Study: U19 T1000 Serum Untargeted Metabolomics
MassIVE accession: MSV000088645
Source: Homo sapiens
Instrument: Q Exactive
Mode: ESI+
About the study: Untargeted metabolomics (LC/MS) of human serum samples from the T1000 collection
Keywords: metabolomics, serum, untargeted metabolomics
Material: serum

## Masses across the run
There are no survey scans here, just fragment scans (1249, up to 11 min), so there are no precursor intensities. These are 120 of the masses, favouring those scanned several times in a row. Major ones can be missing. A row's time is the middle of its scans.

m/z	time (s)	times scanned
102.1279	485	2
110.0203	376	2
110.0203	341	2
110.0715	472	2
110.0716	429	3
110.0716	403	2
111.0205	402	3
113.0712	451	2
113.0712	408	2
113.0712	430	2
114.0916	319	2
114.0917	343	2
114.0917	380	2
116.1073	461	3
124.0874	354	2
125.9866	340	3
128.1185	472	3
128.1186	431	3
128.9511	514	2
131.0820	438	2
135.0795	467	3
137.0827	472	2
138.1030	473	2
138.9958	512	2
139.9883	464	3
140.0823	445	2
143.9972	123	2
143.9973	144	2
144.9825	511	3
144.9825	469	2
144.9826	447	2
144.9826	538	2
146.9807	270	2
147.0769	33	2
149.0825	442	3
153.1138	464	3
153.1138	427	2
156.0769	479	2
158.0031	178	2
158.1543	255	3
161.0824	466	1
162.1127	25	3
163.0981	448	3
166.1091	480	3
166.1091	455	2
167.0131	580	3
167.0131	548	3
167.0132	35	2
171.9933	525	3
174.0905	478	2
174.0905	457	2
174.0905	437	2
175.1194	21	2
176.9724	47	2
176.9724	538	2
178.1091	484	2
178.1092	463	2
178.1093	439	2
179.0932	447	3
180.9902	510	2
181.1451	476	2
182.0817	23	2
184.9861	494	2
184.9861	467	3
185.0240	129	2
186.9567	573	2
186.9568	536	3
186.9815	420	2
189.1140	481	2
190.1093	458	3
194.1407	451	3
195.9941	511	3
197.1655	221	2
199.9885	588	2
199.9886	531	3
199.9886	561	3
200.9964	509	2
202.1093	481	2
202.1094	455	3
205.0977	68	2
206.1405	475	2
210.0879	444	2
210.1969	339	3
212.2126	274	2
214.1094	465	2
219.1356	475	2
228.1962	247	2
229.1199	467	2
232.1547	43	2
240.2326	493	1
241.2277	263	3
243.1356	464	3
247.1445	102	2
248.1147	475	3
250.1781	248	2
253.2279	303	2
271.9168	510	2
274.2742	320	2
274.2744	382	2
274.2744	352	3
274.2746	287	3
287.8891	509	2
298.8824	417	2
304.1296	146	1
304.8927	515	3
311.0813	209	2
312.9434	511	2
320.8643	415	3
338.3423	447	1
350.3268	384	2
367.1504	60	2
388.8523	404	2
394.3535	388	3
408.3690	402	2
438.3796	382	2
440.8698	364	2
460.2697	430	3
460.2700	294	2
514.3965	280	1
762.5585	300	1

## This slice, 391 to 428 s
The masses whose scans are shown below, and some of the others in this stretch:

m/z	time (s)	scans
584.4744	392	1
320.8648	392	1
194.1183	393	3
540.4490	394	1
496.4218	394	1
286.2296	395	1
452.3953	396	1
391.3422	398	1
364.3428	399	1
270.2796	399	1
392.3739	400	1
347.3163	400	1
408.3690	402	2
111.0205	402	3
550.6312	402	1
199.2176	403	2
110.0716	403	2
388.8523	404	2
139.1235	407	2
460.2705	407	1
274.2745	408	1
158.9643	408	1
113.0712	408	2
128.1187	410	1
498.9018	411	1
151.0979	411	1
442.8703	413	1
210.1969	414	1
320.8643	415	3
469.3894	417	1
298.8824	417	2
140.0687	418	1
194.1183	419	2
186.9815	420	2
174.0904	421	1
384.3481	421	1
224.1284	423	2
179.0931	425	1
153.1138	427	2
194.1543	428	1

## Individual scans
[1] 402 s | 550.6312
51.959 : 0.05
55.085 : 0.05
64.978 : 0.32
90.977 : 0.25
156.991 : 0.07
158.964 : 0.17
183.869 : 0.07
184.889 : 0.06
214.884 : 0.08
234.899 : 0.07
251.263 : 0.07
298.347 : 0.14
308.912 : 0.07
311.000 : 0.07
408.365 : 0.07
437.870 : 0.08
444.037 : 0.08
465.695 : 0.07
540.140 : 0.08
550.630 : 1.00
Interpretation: Reads as inorganic or metal-containing ion.

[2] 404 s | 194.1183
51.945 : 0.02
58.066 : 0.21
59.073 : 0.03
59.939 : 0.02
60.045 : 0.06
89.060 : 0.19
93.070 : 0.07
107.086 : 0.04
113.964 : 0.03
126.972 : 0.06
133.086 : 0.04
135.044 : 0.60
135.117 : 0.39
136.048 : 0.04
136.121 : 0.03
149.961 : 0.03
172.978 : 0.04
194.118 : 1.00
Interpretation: Best ion formula, uncertain: C11H16NO2+.
Annotated peaks: 58.066: C3H8N+; 60.045: C2H6NO+; 93.070: C7H9+; 107.086: C8H11+ loss of C3H5NO2; 135.044: C8H7O2+ loss of C3H9N; 135.117: C10H15+ loss of CHNO2; 194.118: C11H16NO2+ precursor

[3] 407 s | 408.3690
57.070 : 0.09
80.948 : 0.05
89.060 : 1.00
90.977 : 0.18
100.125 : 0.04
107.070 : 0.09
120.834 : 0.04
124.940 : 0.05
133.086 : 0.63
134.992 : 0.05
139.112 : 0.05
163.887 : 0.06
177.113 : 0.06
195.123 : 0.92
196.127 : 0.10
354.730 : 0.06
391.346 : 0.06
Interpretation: Likely formula C22H46O5 ([M+NH4]+, ion C22H50NO5+). Class: Organooxygen compounds.
Annotated peaks: 57.070: C4H9+; 107.070: C4H11O3+; 139.112: C9H15O+; 195.123: C8H19O5+
Ranked candidates for C22H46O5 [M+NH4]+: 2-[2-[2-(2-tetradecoxyethoxy)ethoxy]ethoxy]ethanol, CCCCCCCCCCCCCCOCCOCCOCCOCCO: 0.30; CCCCCCCCCCCCC(C)OCCOCCOCCOCCO (in silico): 0.03; none of these: 0.67

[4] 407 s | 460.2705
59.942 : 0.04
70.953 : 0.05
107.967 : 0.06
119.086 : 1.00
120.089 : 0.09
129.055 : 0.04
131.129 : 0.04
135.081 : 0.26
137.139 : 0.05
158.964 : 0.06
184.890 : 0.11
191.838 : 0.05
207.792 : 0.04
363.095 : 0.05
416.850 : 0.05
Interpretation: Best ion formula, uncertain: C26H38NO6+. A better scan would help confirm this.
Annotated peaks: 119.086: C9H11+; 129.055: C6H9O3+; 135.081: C9H11O+

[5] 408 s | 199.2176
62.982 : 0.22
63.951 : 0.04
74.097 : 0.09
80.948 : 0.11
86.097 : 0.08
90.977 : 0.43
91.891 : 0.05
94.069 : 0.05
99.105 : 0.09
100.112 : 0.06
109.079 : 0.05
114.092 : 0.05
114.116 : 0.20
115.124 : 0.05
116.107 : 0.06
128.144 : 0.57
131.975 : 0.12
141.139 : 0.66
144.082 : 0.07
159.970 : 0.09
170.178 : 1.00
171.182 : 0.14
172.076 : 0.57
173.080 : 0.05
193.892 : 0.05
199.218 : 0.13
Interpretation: Fragments with one fitting formula: 141.139 C8H17N2+, 128.144 C8H18N+, 115.124 C6H15N2+, 100.112 C6H14N+, 86.097 C5H12N+, 74.097 C4H12N+. Candidate ion formulas, none certain: C12H27N2+ 0.15.

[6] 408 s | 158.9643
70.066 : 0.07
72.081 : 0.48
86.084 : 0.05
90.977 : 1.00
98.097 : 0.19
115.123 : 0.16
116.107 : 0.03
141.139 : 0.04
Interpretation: Not annotated.

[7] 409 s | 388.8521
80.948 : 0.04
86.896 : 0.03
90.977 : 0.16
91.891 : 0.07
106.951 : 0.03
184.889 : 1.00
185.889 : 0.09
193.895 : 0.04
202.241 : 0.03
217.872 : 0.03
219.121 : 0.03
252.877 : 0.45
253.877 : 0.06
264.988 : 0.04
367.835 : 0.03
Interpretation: Reads as inorganic or metal-containing ion.

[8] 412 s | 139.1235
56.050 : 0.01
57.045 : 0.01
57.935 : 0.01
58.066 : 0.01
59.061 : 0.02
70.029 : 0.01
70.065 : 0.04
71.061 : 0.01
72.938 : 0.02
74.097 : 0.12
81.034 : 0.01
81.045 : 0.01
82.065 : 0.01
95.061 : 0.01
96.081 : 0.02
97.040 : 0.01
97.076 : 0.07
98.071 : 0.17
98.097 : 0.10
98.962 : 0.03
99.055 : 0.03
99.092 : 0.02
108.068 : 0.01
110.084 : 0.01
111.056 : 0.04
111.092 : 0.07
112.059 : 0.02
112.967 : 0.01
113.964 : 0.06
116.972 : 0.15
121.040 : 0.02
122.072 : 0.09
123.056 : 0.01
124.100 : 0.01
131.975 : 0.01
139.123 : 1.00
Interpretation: Composition C8H15N2+; not identified further. A better scan would help confirm this.

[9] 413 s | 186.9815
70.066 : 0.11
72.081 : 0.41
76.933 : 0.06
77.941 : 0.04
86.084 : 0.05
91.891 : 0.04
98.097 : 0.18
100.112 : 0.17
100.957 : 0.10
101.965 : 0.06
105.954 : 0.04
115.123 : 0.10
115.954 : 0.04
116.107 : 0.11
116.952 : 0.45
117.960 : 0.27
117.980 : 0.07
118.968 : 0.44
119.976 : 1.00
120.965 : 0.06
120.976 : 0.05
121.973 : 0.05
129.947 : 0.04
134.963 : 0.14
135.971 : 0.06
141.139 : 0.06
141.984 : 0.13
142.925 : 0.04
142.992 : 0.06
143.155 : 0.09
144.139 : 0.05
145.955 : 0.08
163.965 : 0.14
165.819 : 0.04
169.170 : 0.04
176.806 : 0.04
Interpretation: Reads as inorganic or metal-containing ion. A better scan would help confirm this.

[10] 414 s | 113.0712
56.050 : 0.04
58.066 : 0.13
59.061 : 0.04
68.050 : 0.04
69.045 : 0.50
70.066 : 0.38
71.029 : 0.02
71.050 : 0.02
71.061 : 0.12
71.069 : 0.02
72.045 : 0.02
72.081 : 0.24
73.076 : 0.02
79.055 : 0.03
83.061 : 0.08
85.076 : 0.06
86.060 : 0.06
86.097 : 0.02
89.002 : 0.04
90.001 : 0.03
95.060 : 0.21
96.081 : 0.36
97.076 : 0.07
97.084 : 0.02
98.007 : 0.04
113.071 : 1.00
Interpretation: Likely formula C5H8N2O ([M+H]+, ion C5H9N2O+).
Annotated peaks: 56.050: C3H6N+ loss of C2H3NO; 58.066: C3H8N+ loss of C2HNO; 59.061: C2H7N2+ loss of C3H2O; 68.050: C4H6N+ loss of CH3NO; 69.045: C3H5N2+ loss of C2H4O; 70.066: C4H8N+ loss of HNCO; 71.061: C3H7N2+ loss of C2H2O; 83.061: C4H7N2+ loss of CH2O; 85.076: C4H9N2+ loss of CO; 86.060: C4H8NO+ loss of HCN; 95.060: C5H7N2+ loss of H2O; 113.071: C5H9N2O+ precursor
Ranked candidates for C5H8N2O [M+H]+: OCCn1ccnc1: 0.23; none of these: 0.77

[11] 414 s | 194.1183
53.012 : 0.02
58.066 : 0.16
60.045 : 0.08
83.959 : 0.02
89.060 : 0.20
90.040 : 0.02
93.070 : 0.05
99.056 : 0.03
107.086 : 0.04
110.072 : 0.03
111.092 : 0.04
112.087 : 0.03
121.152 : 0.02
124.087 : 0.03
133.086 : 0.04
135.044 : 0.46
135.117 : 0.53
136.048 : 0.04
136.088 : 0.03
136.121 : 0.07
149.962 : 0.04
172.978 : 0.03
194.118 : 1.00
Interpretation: Best ion formula, uncertain: C11H16NO2+.
Annotated peaks: 58.066: C3H8N+; 60.045: C2H6NO+; 93.070: C7H9+; 107.086: C8H11+ loss of C3H5NO2; 135.044: C8H7O2+ loss of C3H9N; 135.117: C10H15+ loss of CHNO2; 194.118: C11H16NO2+ precursor

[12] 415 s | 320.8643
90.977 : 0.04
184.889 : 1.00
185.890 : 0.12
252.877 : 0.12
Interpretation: Reads as inorganic or metal-containing ion.

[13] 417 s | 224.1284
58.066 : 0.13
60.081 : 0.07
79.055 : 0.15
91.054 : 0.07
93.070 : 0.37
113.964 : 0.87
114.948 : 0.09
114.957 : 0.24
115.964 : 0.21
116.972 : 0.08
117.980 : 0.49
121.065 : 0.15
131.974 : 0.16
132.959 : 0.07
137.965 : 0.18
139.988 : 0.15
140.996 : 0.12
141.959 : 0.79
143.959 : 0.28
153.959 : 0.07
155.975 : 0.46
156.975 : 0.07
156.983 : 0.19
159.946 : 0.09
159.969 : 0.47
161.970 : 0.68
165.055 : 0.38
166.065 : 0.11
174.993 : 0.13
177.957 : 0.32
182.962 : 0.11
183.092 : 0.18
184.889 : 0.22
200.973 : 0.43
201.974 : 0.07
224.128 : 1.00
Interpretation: Composition C12H18NO3+; not identified further. A better scan would help confirm this. Much of the strong signal is not assigned to this ion.

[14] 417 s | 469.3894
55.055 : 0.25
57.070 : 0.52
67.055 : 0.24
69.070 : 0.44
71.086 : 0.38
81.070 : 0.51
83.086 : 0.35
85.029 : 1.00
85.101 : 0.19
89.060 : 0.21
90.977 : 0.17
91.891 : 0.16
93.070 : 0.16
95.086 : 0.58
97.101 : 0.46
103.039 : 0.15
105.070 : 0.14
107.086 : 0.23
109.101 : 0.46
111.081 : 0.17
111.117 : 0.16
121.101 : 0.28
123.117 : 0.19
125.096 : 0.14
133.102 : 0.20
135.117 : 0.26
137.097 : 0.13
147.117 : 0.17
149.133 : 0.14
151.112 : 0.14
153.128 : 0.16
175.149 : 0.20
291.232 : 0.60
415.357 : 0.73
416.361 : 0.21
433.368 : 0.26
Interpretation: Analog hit: MG 24:1 | [M+H]+ | delta +27.9949 | +CO. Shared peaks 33, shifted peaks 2. Likely C28H52O5, observed as [M+H]+. The scaffold is a hypothesis.
Annotated peaks: 55.055: C4H7+; 57.070: C4H9+; 67.055: C5H7+; 69.070: C5H9+; 71.086: C5H11+; 81.070: C6H9+; 83.086: C6H11+; 85.029: C4H5O2+; 85.101: C6H13+; 93.070: C7H9+; 95.086: C7H11+; 97.101: C7H13+; 105.070: C8H9+; 107.086: C8H11+; 109.101: C8H13+; 111.081: C7H11O+; 111.117: C8H15+; 121.101: C9H13+; 123.117: C9H15+; 125.096: C8H13O+; 133.102: C10H13+; 135.117: C10H15+; 137.097: C9H13O+; 147.117: C11H15+; 149.133: C11H17+; 151.112: C10H15O+; 153.128: C10H17O+; 175.149: C13H19+

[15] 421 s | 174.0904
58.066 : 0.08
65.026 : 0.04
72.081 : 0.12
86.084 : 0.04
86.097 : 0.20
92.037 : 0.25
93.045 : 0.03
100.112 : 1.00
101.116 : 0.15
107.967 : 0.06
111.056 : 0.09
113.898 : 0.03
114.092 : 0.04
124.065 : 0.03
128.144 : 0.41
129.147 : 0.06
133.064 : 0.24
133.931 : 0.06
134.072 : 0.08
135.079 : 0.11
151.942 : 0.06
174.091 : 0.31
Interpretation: Fragments with one fitting formula: 134.072 C7H8N3+, 100.112 C6H14N+, 86.097 C5H12N+, 72.081 C4H10N+, 58.066 C3H8N+. Possible markers: 86.097 (leucine or isoleucine immonium).

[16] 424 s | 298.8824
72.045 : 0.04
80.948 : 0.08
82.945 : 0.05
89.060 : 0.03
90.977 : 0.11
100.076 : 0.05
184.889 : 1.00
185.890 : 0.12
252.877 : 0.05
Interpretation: Reads as inorganic or metal-containing ion.

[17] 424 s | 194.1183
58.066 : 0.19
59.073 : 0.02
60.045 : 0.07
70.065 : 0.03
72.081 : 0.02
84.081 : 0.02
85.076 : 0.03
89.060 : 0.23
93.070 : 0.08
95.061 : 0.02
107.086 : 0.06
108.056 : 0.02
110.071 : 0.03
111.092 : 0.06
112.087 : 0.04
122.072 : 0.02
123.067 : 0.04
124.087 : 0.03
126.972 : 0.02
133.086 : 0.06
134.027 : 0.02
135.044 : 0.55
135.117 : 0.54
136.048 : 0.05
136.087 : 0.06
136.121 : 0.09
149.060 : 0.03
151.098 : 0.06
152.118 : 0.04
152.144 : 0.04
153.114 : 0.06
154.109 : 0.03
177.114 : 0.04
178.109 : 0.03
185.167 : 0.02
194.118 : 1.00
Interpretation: Best ion formula, uncertain: C11H16NO2+. A better scan would help confirm this.
Annotated peaks: 58.066: C3H8N+; 60.045: C2H6NO+; 70.065: C4H8N+; 72.081: C4H10N+; 84.081: C5H10N+; 93.070: C7H9+; 107.086: C8H11+ loss of C3H5NO2; 135.044: C8H7O2+ loss of C3H9N; 135.117: C10H15+ loss of CHNO2; 149.060: C9H9O2+ loss of C2H7N; 194.118: C11H16NO2+ precursor
Ranked candidates: (3-carboxyphenyl)methyl-trimethylazanium, C[N+](C)(C)Cc1cccc(C(=O)O)c1 as [M]+: 0.24; (4-carboxyphenyl)methyl-trimethylazanium, C[N+](C)(C)Cc1ccc(C(=O)O)cc1 as [M]+: 0.13; 1,3-Benzodioxolylbutanamine, CCC(N)Cc1ccc2c(c1)OCO2 as [M+H]+: 0.05; none of these: 0.58

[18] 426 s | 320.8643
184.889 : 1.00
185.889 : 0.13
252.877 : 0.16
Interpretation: Reads as inorganic or metal-containing ion.

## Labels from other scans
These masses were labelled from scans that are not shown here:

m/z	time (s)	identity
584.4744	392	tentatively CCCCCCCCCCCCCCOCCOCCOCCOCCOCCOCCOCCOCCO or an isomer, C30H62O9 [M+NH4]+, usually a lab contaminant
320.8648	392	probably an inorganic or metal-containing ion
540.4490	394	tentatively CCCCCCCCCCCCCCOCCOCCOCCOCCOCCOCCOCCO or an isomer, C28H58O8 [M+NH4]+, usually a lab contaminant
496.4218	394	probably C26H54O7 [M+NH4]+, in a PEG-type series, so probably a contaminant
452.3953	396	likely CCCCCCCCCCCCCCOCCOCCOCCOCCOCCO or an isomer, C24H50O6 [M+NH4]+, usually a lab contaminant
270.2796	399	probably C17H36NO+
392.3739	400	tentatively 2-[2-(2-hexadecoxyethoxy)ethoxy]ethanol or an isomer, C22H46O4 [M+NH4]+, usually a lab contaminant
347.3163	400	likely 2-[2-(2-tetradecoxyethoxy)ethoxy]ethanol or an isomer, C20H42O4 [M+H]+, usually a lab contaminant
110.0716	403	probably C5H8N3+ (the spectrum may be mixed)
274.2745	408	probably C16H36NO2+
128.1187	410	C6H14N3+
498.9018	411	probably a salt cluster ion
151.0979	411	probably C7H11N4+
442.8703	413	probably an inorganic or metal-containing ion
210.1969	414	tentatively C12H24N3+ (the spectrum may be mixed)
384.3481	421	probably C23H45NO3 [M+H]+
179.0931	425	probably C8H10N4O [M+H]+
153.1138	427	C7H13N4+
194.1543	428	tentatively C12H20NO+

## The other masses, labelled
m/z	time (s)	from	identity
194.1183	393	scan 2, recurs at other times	tentatively C11H16NO2+ (perhaps background, or a peak's tail)
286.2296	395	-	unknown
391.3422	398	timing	probably [M+H]+ of the molecule that gives 408.3690 (C22H46O5), in a PEG-type series, so probably a contaminant
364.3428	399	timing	probably [M+NH4]+ of the molecule that gives 347.3163 (likely 2-[2-(2-tetradecoxyethoxy)ethoxy]ethanol or an isomer), usually a lab contaminant
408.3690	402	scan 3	probably C22H46O5 [M+NH4]+, in a PEG-type series, so probably a contaminant
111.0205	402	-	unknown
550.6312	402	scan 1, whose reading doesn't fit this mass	unknown
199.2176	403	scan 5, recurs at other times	unknown (perhaps background, or a peak's tail)
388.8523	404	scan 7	probably an inorganic or metal-containing ion
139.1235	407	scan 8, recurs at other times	probably C8H15N2+ (perhaps background, or a peak's tail)
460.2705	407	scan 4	tentatively C26H38NO6+
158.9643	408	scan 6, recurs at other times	unknown (perhaps background, or a peak's tail)
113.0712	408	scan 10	probably C5H8N2O [M+H]+
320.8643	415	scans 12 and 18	probably an inorganic or metal-containing ion
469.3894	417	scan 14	probably C28H52O5 [M+H]+
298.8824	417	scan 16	probably an inorganic or metal-containing ion
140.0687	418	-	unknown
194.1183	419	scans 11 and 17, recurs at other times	tentatively C11H16NO2+ (perhaps background, or a peak's tail)
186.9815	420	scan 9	probably an inorganic or metal-containing ion
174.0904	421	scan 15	unknown
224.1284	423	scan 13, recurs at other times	probably C12H18NO3+ (the spectrum may be mixed) (perhaps background, or a peak's tail)

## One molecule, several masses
- At 400 s, 2 masses probably come from one molecule, likely 2-[2-(2-tetradecoxyethoxy)ethoxy]ethanol or an isomer (C20H42O4), usually a lab contaminant: 347.3163 [M+H]+ and 364.3428 [M+NH4]+.
- At 402 s, 2 masses probably come from one molecule, C22H46O5, in a PEG-type series, so probably a contaminant: 408.3690 [M+NH4]+ and 391.3422 [M+H]+.